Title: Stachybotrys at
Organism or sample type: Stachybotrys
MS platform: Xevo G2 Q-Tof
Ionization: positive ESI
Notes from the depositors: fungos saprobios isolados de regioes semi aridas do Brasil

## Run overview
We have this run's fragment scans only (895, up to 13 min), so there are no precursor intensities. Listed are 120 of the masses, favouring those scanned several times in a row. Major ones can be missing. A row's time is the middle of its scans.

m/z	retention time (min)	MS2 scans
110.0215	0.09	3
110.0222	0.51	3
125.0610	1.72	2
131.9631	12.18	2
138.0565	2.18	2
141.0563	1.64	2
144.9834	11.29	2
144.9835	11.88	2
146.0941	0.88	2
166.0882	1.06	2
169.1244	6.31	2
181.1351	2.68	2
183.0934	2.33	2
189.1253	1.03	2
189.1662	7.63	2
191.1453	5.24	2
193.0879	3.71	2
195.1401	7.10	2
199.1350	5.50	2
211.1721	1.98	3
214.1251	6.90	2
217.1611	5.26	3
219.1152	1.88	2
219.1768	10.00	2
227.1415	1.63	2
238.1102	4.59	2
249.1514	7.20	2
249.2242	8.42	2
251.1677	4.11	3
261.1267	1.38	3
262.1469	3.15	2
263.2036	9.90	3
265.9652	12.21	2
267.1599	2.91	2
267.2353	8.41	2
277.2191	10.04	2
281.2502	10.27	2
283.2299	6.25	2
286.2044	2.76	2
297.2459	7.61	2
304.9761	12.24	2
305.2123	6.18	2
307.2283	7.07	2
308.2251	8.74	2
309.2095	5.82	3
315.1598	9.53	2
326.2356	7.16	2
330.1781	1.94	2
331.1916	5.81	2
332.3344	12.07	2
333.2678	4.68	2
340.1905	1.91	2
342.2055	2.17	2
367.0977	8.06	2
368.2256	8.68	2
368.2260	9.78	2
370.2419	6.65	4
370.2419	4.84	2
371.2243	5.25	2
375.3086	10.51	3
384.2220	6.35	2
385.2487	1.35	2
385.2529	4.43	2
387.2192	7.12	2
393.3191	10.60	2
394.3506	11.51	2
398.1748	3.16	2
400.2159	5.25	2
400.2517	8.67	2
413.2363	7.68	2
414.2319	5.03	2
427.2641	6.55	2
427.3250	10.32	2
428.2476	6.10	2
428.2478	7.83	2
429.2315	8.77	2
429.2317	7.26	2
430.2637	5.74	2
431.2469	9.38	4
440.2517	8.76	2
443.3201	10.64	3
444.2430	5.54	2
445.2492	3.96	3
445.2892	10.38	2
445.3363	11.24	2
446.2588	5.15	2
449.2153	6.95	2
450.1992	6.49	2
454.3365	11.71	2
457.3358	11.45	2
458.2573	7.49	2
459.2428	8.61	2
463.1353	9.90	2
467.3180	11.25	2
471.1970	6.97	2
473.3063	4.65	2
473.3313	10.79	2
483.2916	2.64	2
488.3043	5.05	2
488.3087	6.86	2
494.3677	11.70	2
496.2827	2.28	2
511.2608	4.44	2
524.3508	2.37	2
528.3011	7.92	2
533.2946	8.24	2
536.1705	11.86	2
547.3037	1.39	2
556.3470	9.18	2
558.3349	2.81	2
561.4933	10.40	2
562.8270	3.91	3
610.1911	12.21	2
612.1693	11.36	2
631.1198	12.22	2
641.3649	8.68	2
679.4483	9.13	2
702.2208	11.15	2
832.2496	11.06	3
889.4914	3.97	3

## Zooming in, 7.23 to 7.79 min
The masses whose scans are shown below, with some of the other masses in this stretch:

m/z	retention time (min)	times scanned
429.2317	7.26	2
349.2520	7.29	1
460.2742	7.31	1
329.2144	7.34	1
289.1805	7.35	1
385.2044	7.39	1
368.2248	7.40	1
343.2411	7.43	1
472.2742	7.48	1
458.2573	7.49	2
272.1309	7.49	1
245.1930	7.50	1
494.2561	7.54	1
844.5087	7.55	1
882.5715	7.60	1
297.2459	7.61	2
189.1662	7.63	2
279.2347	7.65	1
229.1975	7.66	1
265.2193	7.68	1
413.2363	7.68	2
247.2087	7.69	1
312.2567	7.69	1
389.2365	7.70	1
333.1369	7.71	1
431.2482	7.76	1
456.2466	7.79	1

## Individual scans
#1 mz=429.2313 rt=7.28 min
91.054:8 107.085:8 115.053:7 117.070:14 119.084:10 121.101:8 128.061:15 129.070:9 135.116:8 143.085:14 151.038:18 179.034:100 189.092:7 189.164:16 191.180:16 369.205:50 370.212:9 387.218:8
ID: C25H33O6+; most likely C25H32O6 as [M+H]+. No structure assigned.
Assigned peaks: 387.218 C23H31O5+ (C2H2O lost); 369.205 C23H29O4+ (C2H4O2 lost); 191.180 C14H23+; 189.164 C14H21+; 179.034 C9H7O4+; 151.038 C8H7O3+; 143.085 C11H11+; 135.116 C10H15+; 129.070 C10H9+; 128.061 C10H8+•; 121.101 C9H13+; 117.070 C9H9+; 115.053 C9H7+; 107.085 C8H11+; 91.054 C7H7+

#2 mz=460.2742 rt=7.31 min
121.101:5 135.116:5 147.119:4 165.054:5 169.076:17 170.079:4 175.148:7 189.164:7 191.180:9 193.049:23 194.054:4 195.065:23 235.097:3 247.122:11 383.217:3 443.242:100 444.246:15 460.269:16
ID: Ion formula probably C26H38NO6+.
Assigned peaks: 460.269 precursor; 443.242 C26H35O6+ (NH3 lost); 195.065 C10H11O4+; 193.049 C10H9O4+; 191.180 C14H23+; 189.164 C14H21+; 175.148 C13H19+; 165.054 C9H9O3+; 135.116 C10H15+; 121.101 C9H13+
Possible structures for C26H34O6 [M+NH4]+ (probability): Cinobufagin, CC(=O)OC1C(c2ccc(=O)oc2)C2(C)CCC3C(CCC4CC(O)CCC43C)C23OC13, p=25%; other, p=75%

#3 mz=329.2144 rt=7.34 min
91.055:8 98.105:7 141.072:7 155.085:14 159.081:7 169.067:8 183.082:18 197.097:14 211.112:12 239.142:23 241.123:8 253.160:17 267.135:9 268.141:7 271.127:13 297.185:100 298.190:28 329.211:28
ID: Ion formula C21H29O3+; adduct and structure open.
Assigned peaks: 329.211 precursor; 297.185 C20H25O2+ (CH4O lost); 253.160 C18H21O+ (C3H8O2 lost); 241.123 C16H17O2+ (C5H12O lost); 239.142 C17H19O+ (C4H10O2 lost); 211.112 C15H15O+; 197.097 C14H13O+; 159.081 C11H11O+; 155.085 C12H11+

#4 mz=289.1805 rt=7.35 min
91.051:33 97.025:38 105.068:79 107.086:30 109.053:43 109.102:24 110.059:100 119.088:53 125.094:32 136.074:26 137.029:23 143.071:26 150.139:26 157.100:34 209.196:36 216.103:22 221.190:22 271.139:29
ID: By mass alone: 157.100 C12H13+, 107.086 C8H11+. Formula: undetermined. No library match.

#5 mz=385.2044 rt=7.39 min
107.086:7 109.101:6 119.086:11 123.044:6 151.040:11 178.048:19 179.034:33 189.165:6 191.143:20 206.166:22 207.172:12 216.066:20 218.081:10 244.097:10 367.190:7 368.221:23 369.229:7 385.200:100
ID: C23H29O5+; most likely C23H28O5 as [M+H]+. No structure assigned.
Assigned peaks: 385.200 precursor; 367.190 C23H27O4+ (H2O lost); 206.166 C14H22O+•; 191.143 C13H19O+; 179.034 C9H7O4+; 151.040 C8H7O3+; 123.044 C7H7O2+; 119.086 C9H11+; 109.101 C8H13+; 107.086 C8H11+

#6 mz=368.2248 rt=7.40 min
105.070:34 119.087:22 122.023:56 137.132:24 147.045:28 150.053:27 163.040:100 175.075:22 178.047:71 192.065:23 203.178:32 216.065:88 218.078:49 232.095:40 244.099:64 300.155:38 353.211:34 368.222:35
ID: Ion formula probably C23H30NO3+.

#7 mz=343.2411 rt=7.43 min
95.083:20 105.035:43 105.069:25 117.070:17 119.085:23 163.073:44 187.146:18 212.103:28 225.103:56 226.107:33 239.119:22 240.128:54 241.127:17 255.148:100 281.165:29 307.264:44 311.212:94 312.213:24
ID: Ion formula probably C21H31N2O2+.

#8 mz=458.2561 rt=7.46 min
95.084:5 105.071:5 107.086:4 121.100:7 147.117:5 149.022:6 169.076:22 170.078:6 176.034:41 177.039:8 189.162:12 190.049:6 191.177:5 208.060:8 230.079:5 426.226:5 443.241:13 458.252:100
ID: Losses from the precursor: CH4O to 426.226. By mass alone: 147.117 C11H15+, 121.100 C9H13+, 107.086 C8H11+. Formula: undetermined. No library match.

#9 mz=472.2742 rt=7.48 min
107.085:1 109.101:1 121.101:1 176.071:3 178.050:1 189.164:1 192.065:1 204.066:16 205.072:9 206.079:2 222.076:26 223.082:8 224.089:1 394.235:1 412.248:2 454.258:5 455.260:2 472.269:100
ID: C27H38NO6+; most likely C27H37NO6 as [M+H]+. No structure assigned.
Assigned peaks: 472.269 precursor; 454.258 C27H36NO5+ (H2O lost); 412.248 C25H34NO4+ (C2H4O2 lost); 394.235 C25H32NO3+ (C2H6O3 lost); 222.076 C11H12NO4+; 205.072 C11H11NO3+•; 204.066 C11H10NO3+; 192.065 C10H10NO3+; 189.164 C14H21+; 178.050 C9H8NO3+; 176.071 C10H10NO2+; 109.101 C8H13+; 107.085 C8H11+

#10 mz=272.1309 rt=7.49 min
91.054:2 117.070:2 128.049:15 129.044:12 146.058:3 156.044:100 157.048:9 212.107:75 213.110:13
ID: C16H18NO3+; most likely C16H17NO3 as [M+H]+. No structure assigned.
Assigned peaks: 212.107 C14H14NO+ (C2H4O2 lost); 156.044 C10H6NO+; 128.049 C9H6N+

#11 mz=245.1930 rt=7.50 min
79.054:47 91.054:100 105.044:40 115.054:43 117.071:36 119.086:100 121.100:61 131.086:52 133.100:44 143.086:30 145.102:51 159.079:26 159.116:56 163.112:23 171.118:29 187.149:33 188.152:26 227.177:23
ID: Ion formula probably C17H25O+.
Assigned peaks: 187.149 C14H19+ (C3H6O lost); 163.112 C11H15O+ (C6H10 lost); 159.116 C12H15+ (C5H10O lost); 145.102 C11H13+; 143.086 C11H11+; 131.086 C10H11+; 121.100 C9H13+; 119.086 C9H11+; 115.054 C9H7+; 91.054 C7H7+; 79.054 C6H7+

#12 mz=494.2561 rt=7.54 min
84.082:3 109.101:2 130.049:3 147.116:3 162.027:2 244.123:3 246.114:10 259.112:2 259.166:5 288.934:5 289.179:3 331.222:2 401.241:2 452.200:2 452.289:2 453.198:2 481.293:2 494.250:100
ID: Elutes with scan 9, and together they fit one molecule, C27H37NO6, as [M+H]+ there and [M+Na]+ here. So this ion is probably C27H37NNaO6+.

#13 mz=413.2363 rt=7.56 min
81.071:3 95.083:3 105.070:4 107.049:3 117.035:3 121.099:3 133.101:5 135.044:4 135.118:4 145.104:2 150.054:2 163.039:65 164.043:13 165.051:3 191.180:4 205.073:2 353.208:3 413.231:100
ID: By mass alone: 135.118 C10H15+, 133.101 C10H13+, 105.070 C8H9+. Formula: undetermined. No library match.

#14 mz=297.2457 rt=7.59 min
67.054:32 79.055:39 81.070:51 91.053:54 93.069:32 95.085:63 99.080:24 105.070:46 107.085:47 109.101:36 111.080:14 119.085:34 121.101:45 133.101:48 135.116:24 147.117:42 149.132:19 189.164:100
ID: Ion formula C18H33O3+; adduct and structure open.
Assigned peaks: 149.132 C11H17+; 147.117 C11H15+; 135.116 C10H15+; 133.101 C10H13+; 121.101 C9H13+; 119.085 C9H11+; 111.080 C7H11O+; 109.101 C8H13+; 107.085 C8H11+; 105.070 C8H9+; 99.080 C6H11O+; 95.085 C7H11+; 93.069 C7H9+; 91.053 C7H7+; 81.070 C6H9+; 79.055 C6H7+; 67.054 C5H7+

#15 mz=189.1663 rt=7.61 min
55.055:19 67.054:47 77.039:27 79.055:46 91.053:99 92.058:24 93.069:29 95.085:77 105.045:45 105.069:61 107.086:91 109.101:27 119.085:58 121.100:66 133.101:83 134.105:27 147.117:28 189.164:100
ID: Ion formula C14H21+; adduct and structure open.
Assigned peaks: 189.164 precursor; 147.117 C11H15+ (C3H6 lost); 133.101 C10H13+ (C4H8 lost); 121.100 C9H13+ (C5H8 lost); 119.085 C9H11+ (C5H10 lost); 109.101 C8H13+ (C6H8 lost); 105.069 C8H9+ (C6H12 lost); 95.085 C7H11+ (C7H10 lost); 93.069 C7H9+ (C7H12 lost); 91.053 C7H7+ (C7H14 lost); 79.055 C6H7+; 77.039 C6H5+; 67.054 C5H7+; 55.055 C4H7+

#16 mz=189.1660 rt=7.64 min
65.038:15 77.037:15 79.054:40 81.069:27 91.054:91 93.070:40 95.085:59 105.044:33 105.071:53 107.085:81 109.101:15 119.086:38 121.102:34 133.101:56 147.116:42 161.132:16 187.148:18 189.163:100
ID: Ion formula C14H21+; adduct and structure open.
Assigned peaks: 189.163 precursor; 161.132 C12H17+ (C2H4 lost); 147.116 C11H15+ (C3H6 lost); 133.101 C10H13+ (C4H8 lost); 121.102 C9H13+ (C5H8 lost); 119.086 C9H11+ (C5H10 lost); 109.101 C8H13+ (C6H8 lost); 107.085 C8H11+ (C6H10 lost); 95.085 C7H11+ (C7H10 lost); 93.070 C7H9+ (C7H12 lost); 91.054 C7H7+ (C7H14 lost); 81.069 C6H9+; 79.054 C6H7+; 77.037 C6H5+; 65.038 C5H5+

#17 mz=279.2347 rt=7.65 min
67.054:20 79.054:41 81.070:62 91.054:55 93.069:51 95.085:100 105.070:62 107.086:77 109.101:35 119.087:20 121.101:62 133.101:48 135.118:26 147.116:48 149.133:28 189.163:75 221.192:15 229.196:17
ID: Ion formula C18H31O2+; adduct and structure open.
Assigned peaks: 229.196 C17H25+; 189.163 C14H21+ (C4H10O2 lost); 149.133 C11H17+; 147.116 C11H15+; 133.101 C10H13+; 121.101 C9H13+; 109.101 C8H13+; 107.086 C8H11+; 105.070 C8H9+; 95.085 C7H11+; 93.069 C7H9+; 91.054 C7H7+; 81.070 C6H9+; 79.054 C6H7+; 67.054 C5H7+

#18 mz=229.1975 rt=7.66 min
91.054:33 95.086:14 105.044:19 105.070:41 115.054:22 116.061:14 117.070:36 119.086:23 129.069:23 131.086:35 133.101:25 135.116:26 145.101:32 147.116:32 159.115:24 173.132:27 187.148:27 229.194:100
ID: Ion formula C17H25+; adduct and structure open.
Assigned peaks: 229.194 precursor; 187.148 C14H19+ (C3H6 lost); 173.132 C13H17+ (C4H8 lost); 147.116 C11H15+ (C6H10 lost); 145.101 C11H13+ (C6H12 lost); 135.116 C10H15+ (C7H10 lost); 133.101 C10H13+ (C7H12 lost); 131.086 C10H11+ (C7H14 lost); 129.069 C10H9+; 119.086 C9H11+; 117.070 C9H9+; 116.061 C9H8+•; 115.054 C9H7+; 105.070 C8H9+; 95.086 C7H11+; 91.054 C7H7+

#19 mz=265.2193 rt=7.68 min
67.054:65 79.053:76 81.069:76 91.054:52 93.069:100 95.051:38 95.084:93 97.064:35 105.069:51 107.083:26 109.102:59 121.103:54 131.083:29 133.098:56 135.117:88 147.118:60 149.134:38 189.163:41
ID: Ion formula C17H29O2+; adduct and structure open.
Assigned peaks: 189.163 C14H21+ (C3H8O2 lost); 147.118 C11H15+; 135.117 C10H15+; 109.102 C8H13+; 105.069 C8H9+; 97.064 C6H9O+; 95.084 C7H11+; 93.069 C7H9+; 91.054 C7H7+; 81.069 C6H9+; 79.053 C6H7+; 67.054 C5H7+

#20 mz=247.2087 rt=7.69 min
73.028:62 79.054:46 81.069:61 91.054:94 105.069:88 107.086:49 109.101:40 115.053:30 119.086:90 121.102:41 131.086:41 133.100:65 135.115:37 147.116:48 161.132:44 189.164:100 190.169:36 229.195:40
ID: Ion formula C17H27O+; adduct and structure open.
Assigned peaks: 229.195 C17H25+ (H2O lost); 189.164 C14H21+ (C3H6O lost); 161.132 C12H17+ (C5H10O lost); 147.116 C11H15+; 133.100 C10H13+; 131.086 C10H11+; 119.086 C9H11+; 115.053 C9H7+; 109.101 C8H13+; 107.086 C8H11+; 105.069 C8H9+; 91.054 C7H7+; 81.069 C6H9+; 79.054 C6H7+

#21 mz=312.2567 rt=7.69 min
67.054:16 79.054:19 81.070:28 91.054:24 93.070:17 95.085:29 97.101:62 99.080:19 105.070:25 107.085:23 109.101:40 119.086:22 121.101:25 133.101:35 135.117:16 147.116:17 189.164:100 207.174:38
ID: Ion formula C18H34NO3+; adduct and structure open.
Assigned peaks: 207.174 C14H23O+; 147.116 C11H15+; 135.117 C10H15+; 133.101 C10H13+; 121.101 C9H13+; 119.086 C9H11+; 109.101 C8H13+; 107.085 C8H11+; 105.070 C8H9+; 99.080 C6H11O+; 97.101 C7H13+; 95.085 C7H11+; 93.070 C7H9+; 91.054 C7H7+; 81.070 C6H9+; 79.054 C6H7+; 67.054 C5H7+

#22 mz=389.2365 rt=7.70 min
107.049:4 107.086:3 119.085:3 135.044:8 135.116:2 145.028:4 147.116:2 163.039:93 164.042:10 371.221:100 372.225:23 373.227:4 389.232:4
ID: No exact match. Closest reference: Ustusoic acid A, CC=CC=CC=CC(=O)OC1C=C(CO)C(O)(C(=O)O)C2(C)CCCC(C)(C)C12 ([M+H]+ 405.2272), shifted by -15.9949 (-O). So [M+H]+ of C23H32O5. Likely change: one oxygen fewer (a deoxy form).
Assigned peaks: 389.232 precursor; 371.221 C23H31O4+ (H2O lost); 163.039 C9H7O3+; 147.116 C11H15+; 145.028 C9H5O2+; 135.044 C8H7O2+; 119.085 C9H11+; 107.086 C8H11+; 107.049 C7H7O+

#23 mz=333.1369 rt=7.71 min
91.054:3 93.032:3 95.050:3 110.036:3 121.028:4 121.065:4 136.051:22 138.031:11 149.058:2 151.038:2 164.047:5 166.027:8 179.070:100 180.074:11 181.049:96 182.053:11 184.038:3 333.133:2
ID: C18H21O6+; most likely C18H20O6 as [M+H]+. No structure assigned.
Assigned peaks: 333.133 precursor; 181.049 C9H9O4+; 179.070 C10H11O3+; 138.031 C7H6O3+•; 136.051 C8H8O2+•; 121.065 C8H9O+

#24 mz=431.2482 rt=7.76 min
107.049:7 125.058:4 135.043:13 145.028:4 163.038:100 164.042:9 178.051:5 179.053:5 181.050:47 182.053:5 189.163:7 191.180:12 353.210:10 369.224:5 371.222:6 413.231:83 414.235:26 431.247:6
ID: Likely Stachybotrysin B, CC(=O)OC1CCC2(C)C(CCC(C)C23Cc2c(O)cc(CO)c(C=O)c2O3)C1(C)C or a close isomer (C25H34O6, [M+H]+).
Assigned peaks: 431.247 precursor; 413.231 C25H33O5+ (H2O lost); 371.222 C23H31O4+ (C2H4O2 lost); 353.210 C23H29O3+ (C2H6O3 lost); 191.180 C14H23+; 189.163 C14H21+; 181.050 C9H9O4+; 163.038 C9H7O3+; 145.028 C9H5O2+; 135.043 C8H7O2+; 107.049 C7H7O+
Possible structures for C25H34O6 [M+H]+ (probability): Stachybotrysin B, CC(=O)OC1CCC2(C)C(CCC(C)C23Cc2c(O)cc(CO)c(C=O)c2O3)C1(C)C, p=24%; Myrothecisin C, CC(=O)OC1CC=C2C(CCC(C)C2(C)Cc2c(O)cc(CO)c(C=O)c2O)C1(C)C, p=6%; Hongoquercin B, CC(=O)OC1CCC2(C)C3Cc4c(cc(C)c(C(=O)O)c4O)OC3(C)CCC2C1(C)C, p=4%; CC(=O)OC1CCC2(C)C(CCC(C)C23Cc2c(cc(CO)c(C=O)c2O)O3)C1(C)C (in silico), p=3%; other, p=63%

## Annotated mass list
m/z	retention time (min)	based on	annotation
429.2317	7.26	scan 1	probably C25H32O6 [M+H]+
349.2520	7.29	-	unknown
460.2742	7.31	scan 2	tentatively C26H38NO6+
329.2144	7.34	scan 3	C21H29O3+
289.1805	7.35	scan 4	unknown
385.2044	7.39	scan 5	probably C23H28O5 [M+H]+
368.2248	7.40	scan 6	tentatively C23H30NO3+
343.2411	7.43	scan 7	tentatively C21H31N2O2+
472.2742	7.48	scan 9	probably C27H37NO6 [M+H]+
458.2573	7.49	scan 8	unknown
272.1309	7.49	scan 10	probably C16H17NO3 [M+H]+
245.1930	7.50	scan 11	tentatively C17H25O+
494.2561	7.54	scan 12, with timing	probably [M+Na]+ of the molecule that gives 472.2742 (C27H37NO6)
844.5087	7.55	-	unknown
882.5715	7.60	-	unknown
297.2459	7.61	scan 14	C18H33O3+
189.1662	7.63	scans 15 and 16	C14H21+
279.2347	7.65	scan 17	C18H31O2+
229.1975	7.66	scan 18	C17H25+
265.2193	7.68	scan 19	C17H29O2+
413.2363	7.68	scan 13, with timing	probably [M+H-H2O]+ of the molecule that gives 431.2482 (likely Stachybotrysin B or an isomer)
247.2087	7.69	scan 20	C17H27O+
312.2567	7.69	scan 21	C18H34NO3+
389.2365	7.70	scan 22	probably C23H32O5 [M+H]+
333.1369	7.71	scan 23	probably C18H20O6 [M+H]+
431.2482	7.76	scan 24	likely Stachybotrysin B or an isomer, C25H34O6 [M+H]+
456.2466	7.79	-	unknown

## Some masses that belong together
- At 7.48 min, 2 masses probably come from one molecule, C27H37NO6: 472.2742 [M+H]+ and 494.2561 [M+Na]+.
- At 7.76 min, 2 masses probably come from one molecule, likely Stachybotrysin B or an isomer (C25H34O6): 431.2482 [M+H]+ and 413.2363 [M+H-H2O]+.